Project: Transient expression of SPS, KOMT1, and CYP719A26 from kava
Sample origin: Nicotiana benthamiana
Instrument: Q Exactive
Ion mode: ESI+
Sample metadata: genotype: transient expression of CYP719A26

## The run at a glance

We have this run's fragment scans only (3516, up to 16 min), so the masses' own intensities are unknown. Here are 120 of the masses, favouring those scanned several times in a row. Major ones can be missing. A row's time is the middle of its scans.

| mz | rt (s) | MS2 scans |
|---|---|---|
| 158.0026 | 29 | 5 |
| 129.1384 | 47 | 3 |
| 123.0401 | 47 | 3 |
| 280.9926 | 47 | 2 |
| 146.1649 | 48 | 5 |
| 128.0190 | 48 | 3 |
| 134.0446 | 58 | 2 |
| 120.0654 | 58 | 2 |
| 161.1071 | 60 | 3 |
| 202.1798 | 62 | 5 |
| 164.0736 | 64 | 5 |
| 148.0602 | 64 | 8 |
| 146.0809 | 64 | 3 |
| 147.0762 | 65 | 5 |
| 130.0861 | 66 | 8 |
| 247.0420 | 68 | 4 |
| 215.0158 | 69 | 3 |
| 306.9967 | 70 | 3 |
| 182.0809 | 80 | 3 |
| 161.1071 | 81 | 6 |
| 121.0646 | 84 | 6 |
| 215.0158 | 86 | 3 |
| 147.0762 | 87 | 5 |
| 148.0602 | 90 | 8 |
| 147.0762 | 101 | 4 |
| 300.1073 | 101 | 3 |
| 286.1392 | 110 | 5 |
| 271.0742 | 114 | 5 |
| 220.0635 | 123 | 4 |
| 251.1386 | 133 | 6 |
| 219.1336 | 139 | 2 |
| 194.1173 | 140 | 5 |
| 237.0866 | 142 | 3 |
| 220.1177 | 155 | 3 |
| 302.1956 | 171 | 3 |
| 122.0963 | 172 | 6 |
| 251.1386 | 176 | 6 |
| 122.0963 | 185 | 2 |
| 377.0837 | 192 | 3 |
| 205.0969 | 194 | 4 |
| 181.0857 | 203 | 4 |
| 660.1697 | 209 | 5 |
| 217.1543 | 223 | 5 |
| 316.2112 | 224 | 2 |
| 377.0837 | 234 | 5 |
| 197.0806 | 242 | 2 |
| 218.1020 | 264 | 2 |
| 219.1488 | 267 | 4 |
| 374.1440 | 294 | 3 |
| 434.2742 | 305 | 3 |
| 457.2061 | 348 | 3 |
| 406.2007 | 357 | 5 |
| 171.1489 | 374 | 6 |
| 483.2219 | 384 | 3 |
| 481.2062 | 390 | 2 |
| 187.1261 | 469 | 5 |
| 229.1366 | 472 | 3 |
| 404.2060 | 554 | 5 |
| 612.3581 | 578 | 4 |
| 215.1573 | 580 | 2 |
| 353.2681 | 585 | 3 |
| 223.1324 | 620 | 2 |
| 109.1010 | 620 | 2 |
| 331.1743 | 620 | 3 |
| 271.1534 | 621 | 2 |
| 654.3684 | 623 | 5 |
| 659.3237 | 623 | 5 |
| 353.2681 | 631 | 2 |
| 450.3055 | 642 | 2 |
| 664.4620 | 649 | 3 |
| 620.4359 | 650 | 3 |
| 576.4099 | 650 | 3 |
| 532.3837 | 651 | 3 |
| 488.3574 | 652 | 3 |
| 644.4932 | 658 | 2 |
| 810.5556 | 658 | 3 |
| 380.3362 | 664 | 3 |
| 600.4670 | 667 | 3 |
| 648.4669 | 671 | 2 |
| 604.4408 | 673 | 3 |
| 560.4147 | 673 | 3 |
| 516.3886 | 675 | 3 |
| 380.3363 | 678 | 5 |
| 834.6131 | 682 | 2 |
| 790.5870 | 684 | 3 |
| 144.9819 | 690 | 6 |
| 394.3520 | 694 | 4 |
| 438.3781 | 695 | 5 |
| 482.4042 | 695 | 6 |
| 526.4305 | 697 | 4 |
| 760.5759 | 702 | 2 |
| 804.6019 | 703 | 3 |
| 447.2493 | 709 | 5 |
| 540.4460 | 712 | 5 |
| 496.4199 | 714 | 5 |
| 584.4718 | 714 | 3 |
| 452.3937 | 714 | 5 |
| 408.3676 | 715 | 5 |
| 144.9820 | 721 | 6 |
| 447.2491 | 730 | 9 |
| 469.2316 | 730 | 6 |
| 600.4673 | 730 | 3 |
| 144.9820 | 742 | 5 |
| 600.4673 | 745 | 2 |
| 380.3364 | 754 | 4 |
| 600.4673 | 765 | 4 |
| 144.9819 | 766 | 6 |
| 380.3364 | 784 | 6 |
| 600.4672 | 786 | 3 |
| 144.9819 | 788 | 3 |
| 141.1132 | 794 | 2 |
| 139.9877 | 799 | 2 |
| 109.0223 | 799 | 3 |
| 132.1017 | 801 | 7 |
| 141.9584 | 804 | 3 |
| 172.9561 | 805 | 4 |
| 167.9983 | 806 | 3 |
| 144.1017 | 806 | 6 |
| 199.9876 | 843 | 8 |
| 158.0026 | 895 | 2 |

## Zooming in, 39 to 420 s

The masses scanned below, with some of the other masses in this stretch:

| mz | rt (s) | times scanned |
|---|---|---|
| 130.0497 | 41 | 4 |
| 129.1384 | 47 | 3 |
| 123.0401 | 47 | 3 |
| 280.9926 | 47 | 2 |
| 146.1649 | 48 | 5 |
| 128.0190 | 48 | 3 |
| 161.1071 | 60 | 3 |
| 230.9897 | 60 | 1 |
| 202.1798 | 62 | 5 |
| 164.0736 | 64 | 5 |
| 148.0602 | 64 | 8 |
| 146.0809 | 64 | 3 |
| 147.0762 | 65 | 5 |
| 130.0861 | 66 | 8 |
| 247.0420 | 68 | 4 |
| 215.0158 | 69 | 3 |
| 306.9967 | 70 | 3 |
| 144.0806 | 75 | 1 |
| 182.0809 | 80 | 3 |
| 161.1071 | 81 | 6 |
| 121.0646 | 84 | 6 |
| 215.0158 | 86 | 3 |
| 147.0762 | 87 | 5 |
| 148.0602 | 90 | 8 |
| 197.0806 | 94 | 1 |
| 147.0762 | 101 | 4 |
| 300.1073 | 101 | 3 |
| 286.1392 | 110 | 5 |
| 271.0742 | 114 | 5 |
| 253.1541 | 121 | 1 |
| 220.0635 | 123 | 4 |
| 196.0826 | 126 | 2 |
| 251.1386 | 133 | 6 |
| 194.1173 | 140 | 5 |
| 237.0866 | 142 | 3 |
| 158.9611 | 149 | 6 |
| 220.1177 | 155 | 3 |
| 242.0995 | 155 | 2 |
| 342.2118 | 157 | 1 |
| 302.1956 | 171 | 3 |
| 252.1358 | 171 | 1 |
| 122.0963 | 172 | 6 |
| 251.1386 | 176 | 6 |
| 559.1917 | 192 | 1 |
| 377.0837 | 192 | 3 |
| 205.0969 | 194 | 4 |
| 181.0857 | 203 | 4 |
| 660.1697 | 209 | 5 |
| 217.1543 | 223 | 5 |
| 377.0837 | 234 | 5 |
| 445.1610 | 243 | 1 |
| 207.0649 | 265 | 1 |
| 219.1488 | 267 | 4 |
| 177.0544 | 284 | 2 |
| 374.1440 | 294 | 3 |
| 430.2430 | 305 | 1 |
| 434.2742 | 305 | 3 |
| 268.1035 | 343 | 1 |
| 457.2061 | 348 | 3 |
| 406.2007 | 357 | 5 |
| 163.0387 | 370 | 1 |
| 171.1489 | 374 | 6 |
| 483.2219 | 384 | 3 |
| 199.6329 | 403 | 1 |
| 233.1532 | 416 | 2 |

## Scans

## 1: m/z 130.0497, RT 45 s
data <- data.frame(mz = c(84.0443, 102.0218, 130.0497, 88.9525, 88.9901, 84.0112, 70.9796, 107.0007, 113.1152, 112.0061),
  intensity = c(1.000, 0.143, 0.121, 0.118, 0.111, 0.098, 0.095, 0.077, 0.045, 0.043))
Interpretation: Likely formula C5H7NO3 ([M+H]+, ion C5H8NO3+). Estimated probability 0.73. Likely class: Carboxylic acids and derivatives.
Fragment ions: 130.0497 precursor; 84.0443 C4H6NO+ loss of CH2O2
Chance of each structure: Pyroglutamic acid, O=C1CCC(C(=O)O)N1 as [M+H]+ 46%; glutamic acid, NC(CCC(=O)O)C(=O)O as [M+H-H2O]+ 10%; 4-hydroxy-2,3-dihydro-1H-pyrrole-2-carboxylic acid, O=C(O)C1CC(O)=CN1 as [M+H]+ 6%; something else 38%

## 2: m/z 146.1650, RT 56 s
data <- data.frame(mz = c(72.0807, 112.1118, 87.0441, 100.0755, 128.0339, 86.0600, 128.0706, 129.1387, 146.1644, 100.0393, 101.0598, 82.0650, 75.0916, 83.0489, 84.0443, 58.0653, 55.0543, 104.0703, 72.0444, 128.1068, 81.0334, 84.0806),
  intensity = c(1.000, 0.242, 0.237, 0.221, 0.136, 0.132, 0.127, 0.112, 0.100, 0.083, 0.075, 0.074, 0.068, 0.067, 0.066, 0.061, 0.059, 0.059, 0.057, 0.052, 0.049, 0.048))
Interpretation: [M+H]+ of C7H19N3; probably spermidine, NCCCCNCCCN or a near isomer. Estimated probability 0.70. Likely class: Organonitrogen compounds.
Fragment ions: 146.1644 precursor; 129.1387 C7H17N2+ loss of NH3; 75.0916 C3H11N2+ loss of C4H9N; 72.0807 C4H10N+ loss of C3H10N2; 58.0653 C3H8N+ loss of C4H12N2; 55.0543 C4H7+
Chance of each structure for C7H19N3 [M+H]+: spermidine, NCCCCNCCCN 44%; something else 56%

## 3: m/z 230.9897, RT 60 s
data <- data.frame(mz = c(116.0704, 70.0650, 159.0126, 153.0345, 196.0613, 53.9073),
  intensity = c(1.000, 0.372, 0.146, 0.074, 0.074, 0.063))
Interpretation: No confident formula. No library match.

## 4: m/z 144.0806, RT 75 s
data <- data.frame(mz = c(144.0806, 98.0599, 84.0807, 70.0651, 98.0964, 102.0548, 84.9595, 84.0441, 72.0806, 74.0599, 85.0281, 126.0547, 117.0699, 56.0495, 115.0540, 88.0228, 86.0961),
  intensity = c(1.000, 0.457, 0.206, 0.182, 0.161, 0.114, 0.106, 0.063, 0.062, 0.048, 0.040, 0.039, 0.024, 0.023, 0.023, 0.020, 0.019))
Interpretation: Composition C10H10N+; not identified further. This ion alone may not settle the call.

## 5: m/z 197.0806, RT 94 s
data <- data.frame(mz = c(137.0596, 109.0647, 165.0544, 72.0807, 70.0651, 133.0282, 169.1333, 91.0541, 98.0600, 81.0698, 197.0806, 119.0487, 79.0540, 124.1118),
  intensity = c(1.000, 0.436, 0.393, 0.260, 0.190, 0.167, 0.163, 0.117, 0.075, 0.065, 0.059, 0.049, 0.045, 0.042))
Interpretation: Mass differences fit CH4O to 165.0544, C2H4O2 to 137.0596. By mass alone: 137.0596 C8H9O2+, 109.0647 C7H9O+, 91.0541 C7H7+, 81.0698 C6H9+. No confident formula. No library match.

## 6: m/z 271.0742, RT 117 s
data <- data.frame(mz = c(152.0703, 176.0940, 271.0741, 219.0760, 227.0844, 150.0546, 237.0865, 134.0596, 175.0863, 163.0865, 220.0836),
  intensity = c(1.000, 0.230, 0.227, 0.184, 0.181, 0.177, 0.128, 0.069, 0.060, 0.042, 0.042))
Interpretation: Tentatively Cc1ncc(CO)c(C2NC(C(=O)O)CS2)c1O (C11H14N2O4S, [M+H]+). Estimated probability 0.55. Likely class: Carboxylic acids and derivatives.
Fragment ions: 271.0741 precursor; 237.0865 C11H13N2O4+ loss of H2S; 227.0844 C10H15N2O2S+ loss of CO2; 219.0760 C11H11N2O3+; 176.0940 C10H12N2O+•; 175.0863 C10H11N2O+ loss of CH4O3S; 163.0865 C9H11N2O+ loss of C2H4O3S; 152.0703 C8H10NO2+ loss of C3H5NO2S; 150.0546 C8H8NO2+ loss of C3H7NO2S; 134.0596 C8H8NO+ loss of C3H7NO3S
Chance of each structure for C11H14N2O4S [M+H]+: Cc1ncc(CO)c(C2NC(C(=O)O)CS2)c1O 55%; Cc1ncc(CO)c(C=NC(CS)C(=O)O)c1O (in silico) 7%; something else 38%

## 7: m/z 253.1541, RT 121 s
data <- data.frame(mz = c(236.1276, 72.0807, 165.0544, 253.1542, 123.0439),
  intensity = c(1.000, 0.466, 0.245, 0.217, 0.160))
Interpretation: [M+H]+ of C13H20N2O3, probably N-(4-aminobutyl)-3-(3,4-dihydroxyphenyl)propanimidic acid, NCCCCNC(=O)CCc1ccc(O)c(O)c1. Estimated probability 0.77.
Fragment ions: 253.1542 precursor; 236.1276 C13H18NO3+ loss of NH3; 165.0544 C9H9O3+ (piece *C(=O)CCc1ccc(O)c(O)c1); 123.0439 C7H7O2+ (piece *Cc1ccc(O)c(O)c1); 72.0807 C4H10N+ (piece *CCCCN)
Chance of each structure for C13H20N2O3 [M+H]+: N-(4-aminobutyl)-3-(3,4-dihydroxyphenyl)propanimidic acid, NCCCCNC(=O)CCc1ccc(O)c(O)c1 77%; something else 23%

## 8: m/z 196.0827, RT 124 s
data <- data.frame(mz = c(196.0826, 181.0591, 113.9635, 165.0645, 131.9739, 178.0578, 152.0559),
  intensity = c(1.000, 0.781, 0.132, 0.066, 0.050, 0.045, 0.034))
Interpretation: Tentative composition C7H10N5O2+. Estimated probability 0.51.
Fragment ions: 196.0826 precursor; 181.0591 C6H7N5O2+•; 152.0559 C5H6N5O+ loss of C2H4O
Chance of each structure for C7H9N5O2 [M+H]+: COc1nc2nc(N)[nH]c2c(=O)n1C (in silico) 5%; 6-Methoxy-7-methyl-8-oxoguanine, COc1nc(=N)[nH]c2nc(O)n(C)c12 4%; 2-amino-6-methoxy-9-methyl-7H-purin-8-one, COc1nc(N)nc2c1[nH]c(=O)n2C 4%; 6-amino-2-methoxy-7-methyl-9H-purin-8-one, COc1nc(N)c2c(n1)[nH]c(=O)n2C 3%; something else 84%

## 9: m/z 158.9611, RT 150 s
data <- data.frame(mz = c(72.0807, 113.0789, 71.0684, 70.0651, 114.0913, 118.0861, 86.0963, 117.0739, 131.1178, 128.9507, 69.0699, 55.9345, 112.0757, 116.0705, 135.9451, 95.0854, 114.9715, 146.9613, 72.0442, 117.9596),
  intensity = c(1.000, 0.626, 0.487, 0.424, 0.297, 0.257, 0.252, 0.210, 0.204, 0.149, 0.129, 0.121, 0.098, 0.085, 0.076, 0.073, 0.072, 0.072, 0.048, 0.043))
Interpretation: Likely iron adduct ion: FeC3H5NO3+. A better scan would help confirm this. Estimated probability 0.95.

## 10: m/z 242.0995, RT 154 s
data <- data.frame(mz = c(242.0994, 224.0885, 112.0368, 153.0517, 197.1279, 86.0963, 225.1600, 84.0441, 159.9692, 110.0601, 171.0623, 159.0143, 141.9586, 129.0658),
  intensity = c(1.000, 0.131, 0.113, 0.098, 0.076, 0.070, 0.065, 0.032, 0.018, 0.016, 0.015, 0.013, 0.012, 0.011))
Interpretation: [M+Na]+ of C9H17NO5, probably pantothenic acid, CC(C)(CO)C(O)C(=O)NCCC(=O)O. Estimated probability 0.78.
Fragment ions: 242.0994 precursor; 224.0885 C9H15NNaO4+ loss of H2O; 171.0623 C6H12NaO4+ loss of C3H5NO; 153.0517 C6H10NaO3+ loss of C3H7NO2; 112.0368 C3H7NNaO2+ loss of C6H10O3; 110.0601 C6H8NO+; 86.0963 C5H12N+ loss of C4H5NaO5; 84.0441 C4H6NO+ loss of C5H11NaO4
Chance of each structure for C9H17NO5 [M+Na]+: pantothenic acid, CC(C)(CO)C(O)C(=O)NCCC(=O)O 78%; something else 22%

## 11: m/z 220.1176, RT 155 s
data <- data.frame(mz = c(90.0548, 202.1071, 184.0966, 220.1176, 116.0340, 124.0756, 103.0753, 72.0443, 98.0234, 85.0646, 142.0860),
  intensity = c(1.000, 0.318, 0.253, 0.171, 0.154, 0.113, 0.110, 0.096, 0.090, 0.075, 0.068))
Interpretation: Comes out with scan 10, and together they fit one molecule, C9H17NO5, as [M+Na]+ there and [M+H]+ here. Level 2: pantothenic acid | C9H17NO5 | [M+H]+ | CC(C)(CO)C(O)C(=O)NCCC(=O)O.
Fragment ions: 220.1176 precursor; 202.1071 C9H16NO4+ loss of H2O; 184.0966 C9H14NO3+ loss of 2 H2O; 142.0860 C7H12NO2+ loss of C2H6O3; 124.0756 C7H10NO+; 116.0340 C4H6NO3+ (piece *C(=O)NCCC(=O)O); 103.0753 C5H11O2+ (piece *C(O)C(C)(C)CO); 98.0234 C4H4NO2+; 90.0548 C3H8NO2+ loss of C6H10O3; 85.0646 C5H9O+ loss of C4H9NO4; 72.0443 C3H6NO+ loss of C6H12O4

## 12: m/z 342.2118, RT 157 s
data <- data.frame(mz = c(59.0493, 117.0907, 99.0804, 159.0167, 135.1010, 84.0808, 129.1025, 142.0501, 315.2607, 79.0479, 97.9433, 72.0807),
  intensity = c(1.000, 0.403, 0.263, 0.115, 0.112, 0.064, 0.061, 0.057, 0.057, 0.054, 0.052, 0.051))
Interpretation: Likely formula C14H28O8 ([M+NH4]+, ion C14H32NO8+). Estimated probability 0.75.
Fragment ions: 135.1010 C6H15O3+; 117.0907 C6H13O2+; 99.0804 C6H11O+; 59.0493 C3H7O+

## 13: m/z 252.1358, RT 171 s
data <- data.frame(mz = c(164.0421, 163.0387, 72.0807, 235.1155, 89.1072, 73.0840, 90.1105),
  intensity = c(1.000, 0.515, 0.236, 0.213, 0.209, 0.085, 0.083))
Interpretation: By mass alone: 89.1072 C4H13N2+, 72.0807 C4H10N+. No confident formula. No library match.

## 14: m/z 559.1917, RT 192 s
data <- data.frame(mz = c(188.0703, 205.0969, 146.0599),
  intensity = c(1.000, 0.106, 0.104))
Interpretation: Candidate ion formulas, none certain: C27H31N2O11+, score 0.48. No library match.

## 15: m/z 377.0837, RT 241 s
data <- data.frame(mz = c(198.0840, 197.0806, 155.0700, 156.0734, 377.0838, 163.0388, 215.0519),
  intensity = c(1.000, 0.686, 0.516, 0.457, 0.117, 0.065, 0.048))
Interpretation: Composition C16H18NaO9+; not identified further. Much of the strong signal is not assigned to this ion.

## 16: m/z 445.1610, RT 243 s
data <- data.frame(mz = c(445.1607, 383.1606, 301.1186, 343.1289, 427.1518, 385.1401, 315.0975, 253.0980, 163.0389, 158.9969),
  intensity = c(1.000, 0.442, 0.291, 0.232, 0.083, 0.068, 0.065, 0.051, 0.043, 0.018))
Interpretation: Likely metal adduct ion. Estimated probability 0.72.

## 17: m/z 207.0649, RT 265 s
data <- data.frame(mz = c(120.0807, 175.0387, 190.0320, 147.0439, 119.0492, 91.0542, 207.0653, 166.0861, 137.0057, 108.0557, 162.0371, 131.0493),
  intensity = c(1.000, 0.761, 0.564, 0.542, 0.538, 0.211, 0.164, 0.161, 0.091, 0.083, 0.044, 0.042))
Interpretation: Mass differences fit CH4O to 175.0387, C2H4O2 to 147.0439. By mass alone: 91.0542 C7H7+. Possible markers: 91.0542 (benzyl or tropylium). No confident formula. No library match.

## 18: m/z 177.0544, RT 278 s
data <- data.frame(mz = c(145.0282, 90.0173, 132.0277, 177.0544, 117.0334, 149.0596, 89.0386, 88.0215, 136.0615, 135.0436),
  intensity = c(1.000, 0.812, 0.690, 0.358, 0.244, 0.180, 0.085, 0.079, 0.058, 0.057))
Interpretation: Likely formula C10H8O3 ([M+H]+, ion C10H9O3+).

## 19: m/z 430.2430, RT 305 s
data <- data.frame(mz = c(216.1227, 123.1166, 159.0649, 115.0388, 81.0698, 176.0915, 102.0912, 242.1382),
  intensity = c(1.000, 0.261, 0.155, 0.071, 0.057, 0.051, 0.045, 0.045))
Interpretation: [M+H]+ of C21H35NO8, probably COC(=O)CCC(=O)OCCN1C(C)(C)CC(OC(=O)CCC(=O)OC)CC1(C)C. Estimated probability 0.78.
Fragment ions: 242.1382 C12H20NO4+ loss of C9H16O4; 216.1227 C10H18NO4+; 176.0915 C7H14NO4+; 159.0649 C7H11O4+ (piece *CCOC(=O)CCC(=O)OC); 123.1166 C9H15+; 115.0388 C5H7O3+ (piece *C(=O)CCC(=O)OC); 102.0912 C5H12NO+; 81.0698 C6H9+
Chance of each structure for C21H35NO8 [M+H]+: COC(=O)CCC(=O)OCCN1C(C)(C)CC(OC(=O)CCC(=O)OC)CC1(C)C 78%; something else 22%

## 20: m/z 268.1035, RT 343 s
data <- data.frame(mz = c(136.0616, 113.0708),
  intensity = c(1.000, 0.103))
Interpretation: Likely formula C10H13N5O4 ([M+H]+, ion C10H14N5O4+). Estimated probability 0.78.
Fragment ions: 136.0616 C5H6N5+ loss of C5H8O4; 113.0708 C5H9N2O+ loss of C5H5N3O3
Chance of each structure for C10H13N5O4 [M+H]+: 2-(hydroxymethyl)-5-(2-imino-1H-purin-9-yl)oxolane-3,4-diol, N=c1nc2c(c[nH]1)ncn2C1OC(CO)C(O)C1O 12%; Adenosine, Nc1ncnc2c1ncn2C1OC(CO)C(O)C1O 7%; Nc1nncc2c1ncn2C1OC(CO)C(O)C1O 4%; something else 77%

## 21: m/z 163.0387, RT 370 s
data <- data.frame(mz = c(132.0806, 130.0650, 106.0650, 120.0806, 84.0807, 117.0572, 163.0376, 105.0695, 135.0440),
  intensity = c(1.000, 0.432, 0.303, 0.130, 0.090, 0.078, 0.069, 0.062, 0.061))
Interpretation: By mass alone: 84.0807 C5H10N+. No confident formula. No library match.

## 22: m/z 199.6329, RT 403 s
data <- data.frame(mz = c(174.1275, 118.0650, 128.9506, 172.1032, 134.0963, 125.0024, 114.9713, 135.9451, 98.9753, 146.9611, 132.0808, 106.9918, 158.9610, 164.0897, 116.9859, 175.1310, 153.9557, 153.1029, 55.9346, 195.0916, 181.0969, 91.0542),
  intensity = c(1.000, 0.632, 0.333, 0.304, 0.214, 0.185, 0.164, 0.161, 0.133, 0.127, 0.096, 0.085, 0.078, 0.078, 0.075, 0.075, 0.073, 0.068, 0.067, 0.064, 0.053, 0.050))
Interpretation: No confident formula. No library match.

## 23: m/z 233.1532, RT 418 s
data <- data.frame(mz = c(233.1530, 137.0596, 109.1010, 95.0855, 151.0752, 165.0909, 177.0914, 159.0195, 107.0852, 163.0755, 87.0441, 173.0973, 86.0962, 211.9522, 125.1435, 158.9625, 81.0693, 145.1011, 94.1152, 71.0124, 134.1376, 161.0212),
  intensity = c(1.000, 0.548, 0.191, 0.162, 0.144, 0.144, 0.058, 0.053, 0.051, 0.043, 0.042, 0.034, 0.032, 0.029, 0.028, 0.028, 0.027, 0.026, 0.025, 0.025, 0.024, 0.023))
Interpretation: Likely formula C15H20O2 ([M+H]+, ion C15H21O2+). Estimated probability 0.71.
Fragment ions: 233.1530 precursor; 177.0914 C11H13O2+ loss of C4H8; 165.0909 C10H13O2+ loss of C5H8; 163.0755 C10H11O2+ loss of C5H10; 151.0752 C9H11O2+ loss of C6H10; 145.1011 C11H13+ loss of C4H8O2; 137.0596 C8H9O2+ loss of C7H12; 109.1010 C8H13+ loss of C7H8O2; 107.0852 C8H11+ loss of C7H10O2; 95.0855 C7H11+ loss of C8H10O2; 87.0441 C4H7O2+ loss of C11H14; 81.0693 C6H9+ loss of C9H12O2; 71.0124 C3H3O2+ loss of C12H18

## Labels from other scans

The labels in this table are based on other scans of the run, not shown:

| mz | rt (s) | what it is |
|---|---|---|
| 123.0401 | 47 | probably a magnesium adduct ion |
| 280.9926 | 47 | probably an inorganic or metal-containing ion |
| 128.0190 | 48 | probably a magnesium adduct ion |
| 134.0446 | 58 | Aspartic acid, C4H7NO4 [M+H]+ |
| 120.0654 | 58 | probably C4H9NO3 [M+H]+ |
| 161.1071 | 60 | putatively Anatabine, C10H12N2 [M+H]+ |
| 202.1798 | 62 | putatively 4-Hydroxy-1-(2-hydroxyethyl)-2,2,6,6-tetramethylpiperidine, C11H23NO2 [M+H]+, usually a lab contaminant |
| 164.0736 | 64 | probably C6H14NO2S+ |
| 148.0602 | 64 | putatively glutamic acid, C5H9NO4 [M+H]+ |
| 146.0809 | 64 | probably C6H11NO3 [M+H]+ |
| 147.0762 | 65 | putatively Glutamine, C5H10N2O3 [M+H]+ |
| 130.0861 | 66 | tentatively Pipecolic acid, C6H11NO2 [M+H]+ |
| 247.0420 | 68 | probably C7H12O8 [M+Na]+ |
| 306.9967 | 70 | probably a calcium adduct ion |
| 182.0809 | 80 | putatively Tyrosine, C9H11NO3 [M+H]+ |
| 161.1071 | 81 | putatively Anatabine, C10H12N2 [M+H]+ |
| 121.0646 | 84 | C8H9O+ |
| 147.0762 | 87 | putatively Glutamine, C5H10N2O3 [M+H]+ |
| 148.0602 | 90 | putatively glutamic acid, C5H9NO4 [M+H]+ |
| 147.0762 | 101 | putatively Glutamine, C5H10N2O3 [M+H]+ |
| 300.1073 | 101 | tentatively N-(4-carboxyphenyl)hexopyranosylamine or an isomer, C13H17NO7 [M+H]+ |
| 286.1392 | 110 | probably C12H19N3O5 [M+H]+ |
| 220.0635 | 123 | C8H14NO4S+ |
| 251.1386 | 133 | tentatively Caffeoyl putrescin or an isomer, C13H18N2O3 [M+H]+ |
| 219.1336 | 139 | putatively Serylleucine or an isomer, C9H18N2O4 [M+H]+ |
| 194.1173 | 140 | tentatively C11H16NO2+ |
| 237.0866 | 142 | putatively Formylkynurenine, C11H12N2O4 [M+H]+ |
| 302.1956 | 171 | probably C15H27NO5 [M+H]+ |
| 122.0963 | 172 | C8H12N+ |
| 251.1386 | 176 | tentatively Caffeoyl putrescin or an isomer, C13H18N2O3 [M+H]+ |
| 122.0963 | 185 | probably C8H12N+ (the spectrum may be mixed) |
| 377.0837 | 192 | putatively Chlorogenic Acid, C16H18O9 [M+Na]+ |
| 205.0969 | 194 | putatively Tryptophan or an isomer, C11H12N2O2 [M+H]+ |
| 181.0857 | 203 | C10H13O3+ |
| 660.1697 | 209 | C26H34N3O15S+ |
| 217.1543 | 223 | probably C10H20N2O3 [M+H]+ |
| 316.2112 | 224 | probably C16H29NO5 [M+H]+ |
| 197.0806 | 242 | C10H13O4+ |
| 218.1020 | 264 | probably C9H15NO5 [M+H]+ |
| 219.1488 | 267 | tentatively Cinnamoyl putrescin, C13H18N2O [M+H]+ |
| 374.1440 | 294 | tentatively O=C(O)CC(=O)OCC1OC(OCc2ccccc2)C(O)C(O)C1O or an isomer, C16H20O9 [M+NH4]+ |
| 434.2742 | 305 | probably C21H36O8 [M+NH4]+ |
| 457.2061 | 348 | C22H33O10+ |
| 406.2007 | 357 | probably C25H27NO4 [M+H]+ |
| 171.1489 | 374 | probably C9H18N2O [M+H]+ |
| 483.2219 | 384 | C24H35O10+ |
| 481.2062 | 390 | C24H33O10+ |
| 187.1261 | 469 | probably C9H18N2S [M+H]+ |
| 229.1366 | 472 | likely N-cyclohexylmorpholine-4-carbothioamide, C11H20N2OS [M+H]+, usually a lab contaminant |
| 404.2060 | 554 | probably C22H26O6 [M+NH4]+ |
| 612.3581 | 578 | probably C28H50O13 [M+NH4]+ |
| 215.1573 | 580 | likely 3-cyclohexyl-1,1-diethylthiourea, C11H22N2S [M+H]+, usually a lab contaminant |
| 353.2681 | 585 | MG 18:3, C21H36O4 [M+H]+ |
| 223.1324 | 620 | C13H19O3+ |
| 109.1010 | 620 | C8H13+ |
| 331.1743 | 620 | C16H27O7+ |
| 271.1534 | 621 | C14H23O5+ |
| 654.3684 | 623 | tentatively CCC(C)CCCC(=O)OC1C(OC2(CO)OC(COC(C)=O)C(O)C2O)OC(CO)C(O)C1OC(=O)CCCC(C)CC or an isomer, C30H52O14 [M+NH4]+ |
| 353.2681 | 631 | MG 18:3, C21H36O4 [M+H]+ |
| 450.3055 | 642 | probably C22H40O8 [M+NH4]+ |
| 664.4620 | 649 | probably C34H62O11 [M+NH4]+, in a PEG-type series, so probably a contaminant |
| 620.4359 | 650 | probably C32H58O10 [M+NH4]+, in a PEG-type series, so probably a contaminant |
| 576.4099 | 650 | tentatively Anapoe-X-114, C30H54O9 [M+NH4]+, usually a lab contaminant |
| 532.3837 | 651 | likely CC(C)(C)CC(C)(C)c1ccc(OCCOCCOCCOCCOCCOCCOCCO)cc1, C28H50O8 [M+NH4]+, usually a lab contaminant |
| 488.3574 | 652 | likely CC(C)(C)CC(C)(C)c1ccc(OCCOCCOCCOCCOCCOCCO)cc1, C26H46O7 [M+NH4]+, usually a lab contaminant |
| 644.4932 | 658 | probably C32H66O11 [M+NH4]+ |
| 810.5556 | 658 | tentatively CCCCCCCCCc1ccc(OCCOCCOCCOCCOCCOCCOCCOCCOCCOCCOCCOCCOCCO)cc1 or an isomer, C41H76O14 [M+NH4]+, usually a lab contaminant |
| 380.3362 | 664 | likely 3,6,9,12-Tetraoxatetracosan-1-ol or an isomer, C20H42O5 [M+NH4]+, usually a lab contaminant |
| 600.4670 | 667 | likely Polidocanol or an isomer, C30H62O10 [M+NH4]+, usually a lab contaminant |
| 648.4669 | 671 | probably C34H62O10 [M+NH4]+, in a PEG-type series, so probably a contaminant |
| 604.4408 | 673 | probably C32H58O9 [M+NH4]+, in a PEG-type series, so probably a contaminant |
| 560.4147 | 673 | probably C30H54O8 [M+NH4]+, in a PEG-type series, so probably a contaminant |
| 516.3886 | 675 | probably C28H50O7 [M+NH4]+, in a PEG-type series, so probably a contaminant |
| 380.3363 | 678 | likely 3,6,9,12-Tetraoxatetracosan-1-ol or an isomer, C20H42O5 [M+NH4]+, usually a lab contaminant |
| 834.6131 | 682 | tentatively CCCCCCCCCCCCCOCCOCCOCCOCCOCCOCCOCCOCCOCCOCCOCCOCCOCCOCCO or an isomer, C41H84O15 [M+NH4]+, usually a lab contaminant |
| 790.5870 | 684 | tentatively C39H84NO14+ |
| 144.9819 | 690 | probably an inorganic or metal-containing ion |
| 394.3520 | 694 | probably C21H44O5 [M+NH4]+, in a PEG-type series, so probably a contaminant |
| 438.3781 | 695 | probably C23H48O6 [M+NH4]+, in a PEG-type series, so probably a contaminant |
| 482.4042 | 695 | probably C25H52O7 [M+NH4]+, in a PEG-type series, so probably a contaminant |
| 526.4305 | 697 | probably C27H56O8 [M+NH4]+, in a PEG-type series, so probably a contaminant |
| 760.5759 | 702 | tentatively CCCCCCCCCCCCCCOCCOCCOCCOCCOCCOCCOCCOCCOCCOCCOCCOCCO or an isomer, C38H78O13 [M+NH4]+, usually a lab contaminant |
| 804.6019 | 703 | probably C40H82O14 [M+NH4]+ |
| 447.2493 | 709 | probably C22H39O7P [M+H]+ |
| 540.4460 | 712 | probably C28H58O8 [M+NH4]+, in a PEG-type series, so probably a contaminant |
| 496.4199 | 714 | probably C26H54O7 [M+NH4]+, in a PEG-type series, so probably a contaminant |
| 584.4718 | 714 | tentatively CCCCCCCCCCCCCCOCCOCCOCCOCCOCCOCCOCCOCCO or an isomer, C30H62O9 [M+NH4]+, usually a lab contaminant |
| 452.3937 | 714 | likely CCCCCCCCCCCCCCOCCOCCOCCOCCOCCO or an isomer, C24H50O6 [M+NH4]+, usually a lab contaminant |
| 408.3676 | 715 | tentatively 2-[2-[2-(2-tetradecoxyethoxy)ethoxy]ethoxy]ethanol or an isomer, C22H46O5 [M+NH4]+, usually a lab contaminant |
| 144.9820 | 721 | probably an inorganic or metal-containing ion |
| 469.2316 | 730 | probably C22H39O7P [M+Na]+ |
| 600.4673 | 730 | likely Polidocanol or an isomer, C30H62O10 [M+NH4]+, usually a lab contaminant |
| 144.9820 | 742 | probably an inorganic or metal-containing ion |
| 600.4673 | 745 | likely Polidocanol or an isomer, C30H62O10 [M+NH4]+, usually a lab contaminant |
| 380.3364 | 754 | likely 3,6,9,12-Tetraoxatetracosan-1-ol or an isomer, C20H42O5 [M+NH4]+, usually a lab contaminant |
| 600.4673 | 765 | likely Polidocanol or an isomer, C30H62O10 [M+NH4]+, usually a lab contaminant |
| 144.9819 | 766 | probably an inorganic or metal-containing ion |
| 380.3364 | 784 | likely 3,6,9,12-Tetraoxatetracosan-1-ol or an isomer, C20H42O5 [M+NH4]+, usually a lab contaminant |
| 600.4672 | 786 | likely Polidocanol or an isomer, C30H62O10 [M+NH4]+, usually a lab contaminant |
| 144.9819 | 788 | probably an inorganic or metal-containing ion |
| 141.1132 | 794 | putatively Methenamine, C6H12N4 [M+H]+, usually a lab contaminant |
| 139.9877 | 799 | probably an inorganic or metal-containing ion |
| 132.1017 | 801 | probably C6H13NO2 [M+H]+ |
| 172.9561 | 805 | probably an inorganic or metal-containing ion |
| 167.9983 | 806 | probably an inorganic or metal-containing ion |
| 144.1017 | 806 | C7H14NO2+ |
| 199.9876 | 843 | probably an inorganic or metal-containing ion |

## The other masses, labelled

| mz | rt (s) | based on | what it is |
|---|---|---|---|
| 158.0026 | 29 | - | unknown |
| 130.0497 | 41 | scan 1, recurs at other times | probably C5H7NO3 [M+H]+ (perhaps background, or a peak's tail) |
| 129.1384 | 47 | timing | probably [M+H-NH3]+ of the molecule that gives 146.1649 (likely spermidine or an isomer) |
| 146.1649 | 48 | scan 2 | likely spermidine or an isomer, C7H19N3 [M+H]+ |
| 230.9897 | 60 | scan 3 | unknown |
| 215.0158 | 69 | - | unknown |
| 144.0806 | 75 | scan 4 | probably C10H10N+ |
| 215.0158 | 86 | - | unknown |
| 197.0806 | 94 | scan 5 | unknown |
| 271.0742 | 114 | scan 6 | tentatively Cc1ncc(CO)c(C2NC(C(=O)O)CS2)c1O, C11H14N2O4S [M+H]+ |
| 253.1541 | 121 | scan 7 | likely N-(4-aminobutyl)-3-(3,4-dihydroxyphenyl)propanimidic acid, C13H20N2O3 [M+H]+ |
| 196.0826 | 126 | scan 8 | tentatively C7H10N5O2+ |
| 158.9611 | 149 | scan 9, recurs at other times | probably an iron adduct ion (perhaps background, or a peak's tail) |
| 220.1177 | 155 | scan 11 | putatively pantothenic acid, C9H17NO5 [M+H]+ |
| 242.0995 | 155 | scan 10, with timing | probably [M+Na]+ of the molecule that gives 220.1177 (putatively pantothenic acid) |
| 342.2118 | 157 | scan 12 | probably C14H28O8 [M+NH4]+ |
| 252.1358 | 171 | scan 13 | unknown |
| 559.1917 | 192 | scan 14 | unknown |
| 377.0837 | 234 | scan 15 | probably C16H18NaO9+ (the spectrum may be mixed) |
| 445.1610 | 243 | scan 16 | probably a metal adduct ion |
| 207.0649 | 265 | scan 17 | unknown |
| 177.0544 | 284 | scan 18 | probably C10H8O3 [M+H]+ |
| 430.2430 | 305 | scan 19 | likely COC(=O)CCC(=O)OCCN1C(C)(C)CC(OC(=O)CCC(=O)OC)CC1(C)C, C21H35NO8 [M+H]+, usually a lab contaminant |
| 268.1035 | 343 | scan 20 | probably C10H13N5O4 [M+H]+ |
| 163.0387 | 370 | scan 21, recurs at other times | unknown (perhaps background, or a peak's tail) |
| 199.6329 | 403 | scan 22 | unknown |
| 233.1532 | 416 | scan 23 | probably C15H20O2 [M+H]+ |
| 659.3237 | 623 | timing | probably [M+Na]+ of the molecule that gives 654.3684 (C30H52O14) |
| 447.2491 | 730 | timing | probably [M+H]+ of the molecule that gives 469.2316 (C22H39O7P) |
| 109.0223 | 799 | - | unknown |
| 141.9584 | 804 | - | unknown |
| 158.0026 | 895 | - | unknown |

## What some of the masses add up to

- At 48 s, 2 masses probably come from one molecule, likely spermidine or an isomer (C7H19N3): 146.1649 [M+H]+ and 129.1384 [M+H-NH3]+.
- At 155 s, 2 masses probably come from one molecule, putatively pantothenic acid (C9H17NO5): 220.1177 [M+H]+ and 242.0995 [M+Na]+.
- At 623 s, 2 masses probably come from one molecule, tentatively CCC(C)CCCC(=O)OC1C(OC2(CO)OC(COC(C)=O)C(O)C2O)OC(CO)C(O)C1OC(=O)CCCC(C)CC or an isomer (C30H52O14): 654.3684 [M+NH4]+ and 659.3237 [M+Na]+.
- At 730 s, 2 masses probably come from one molecule, C22H39O7P: 469.2316 [M+Na]+ and 447.2491 [M+H]+.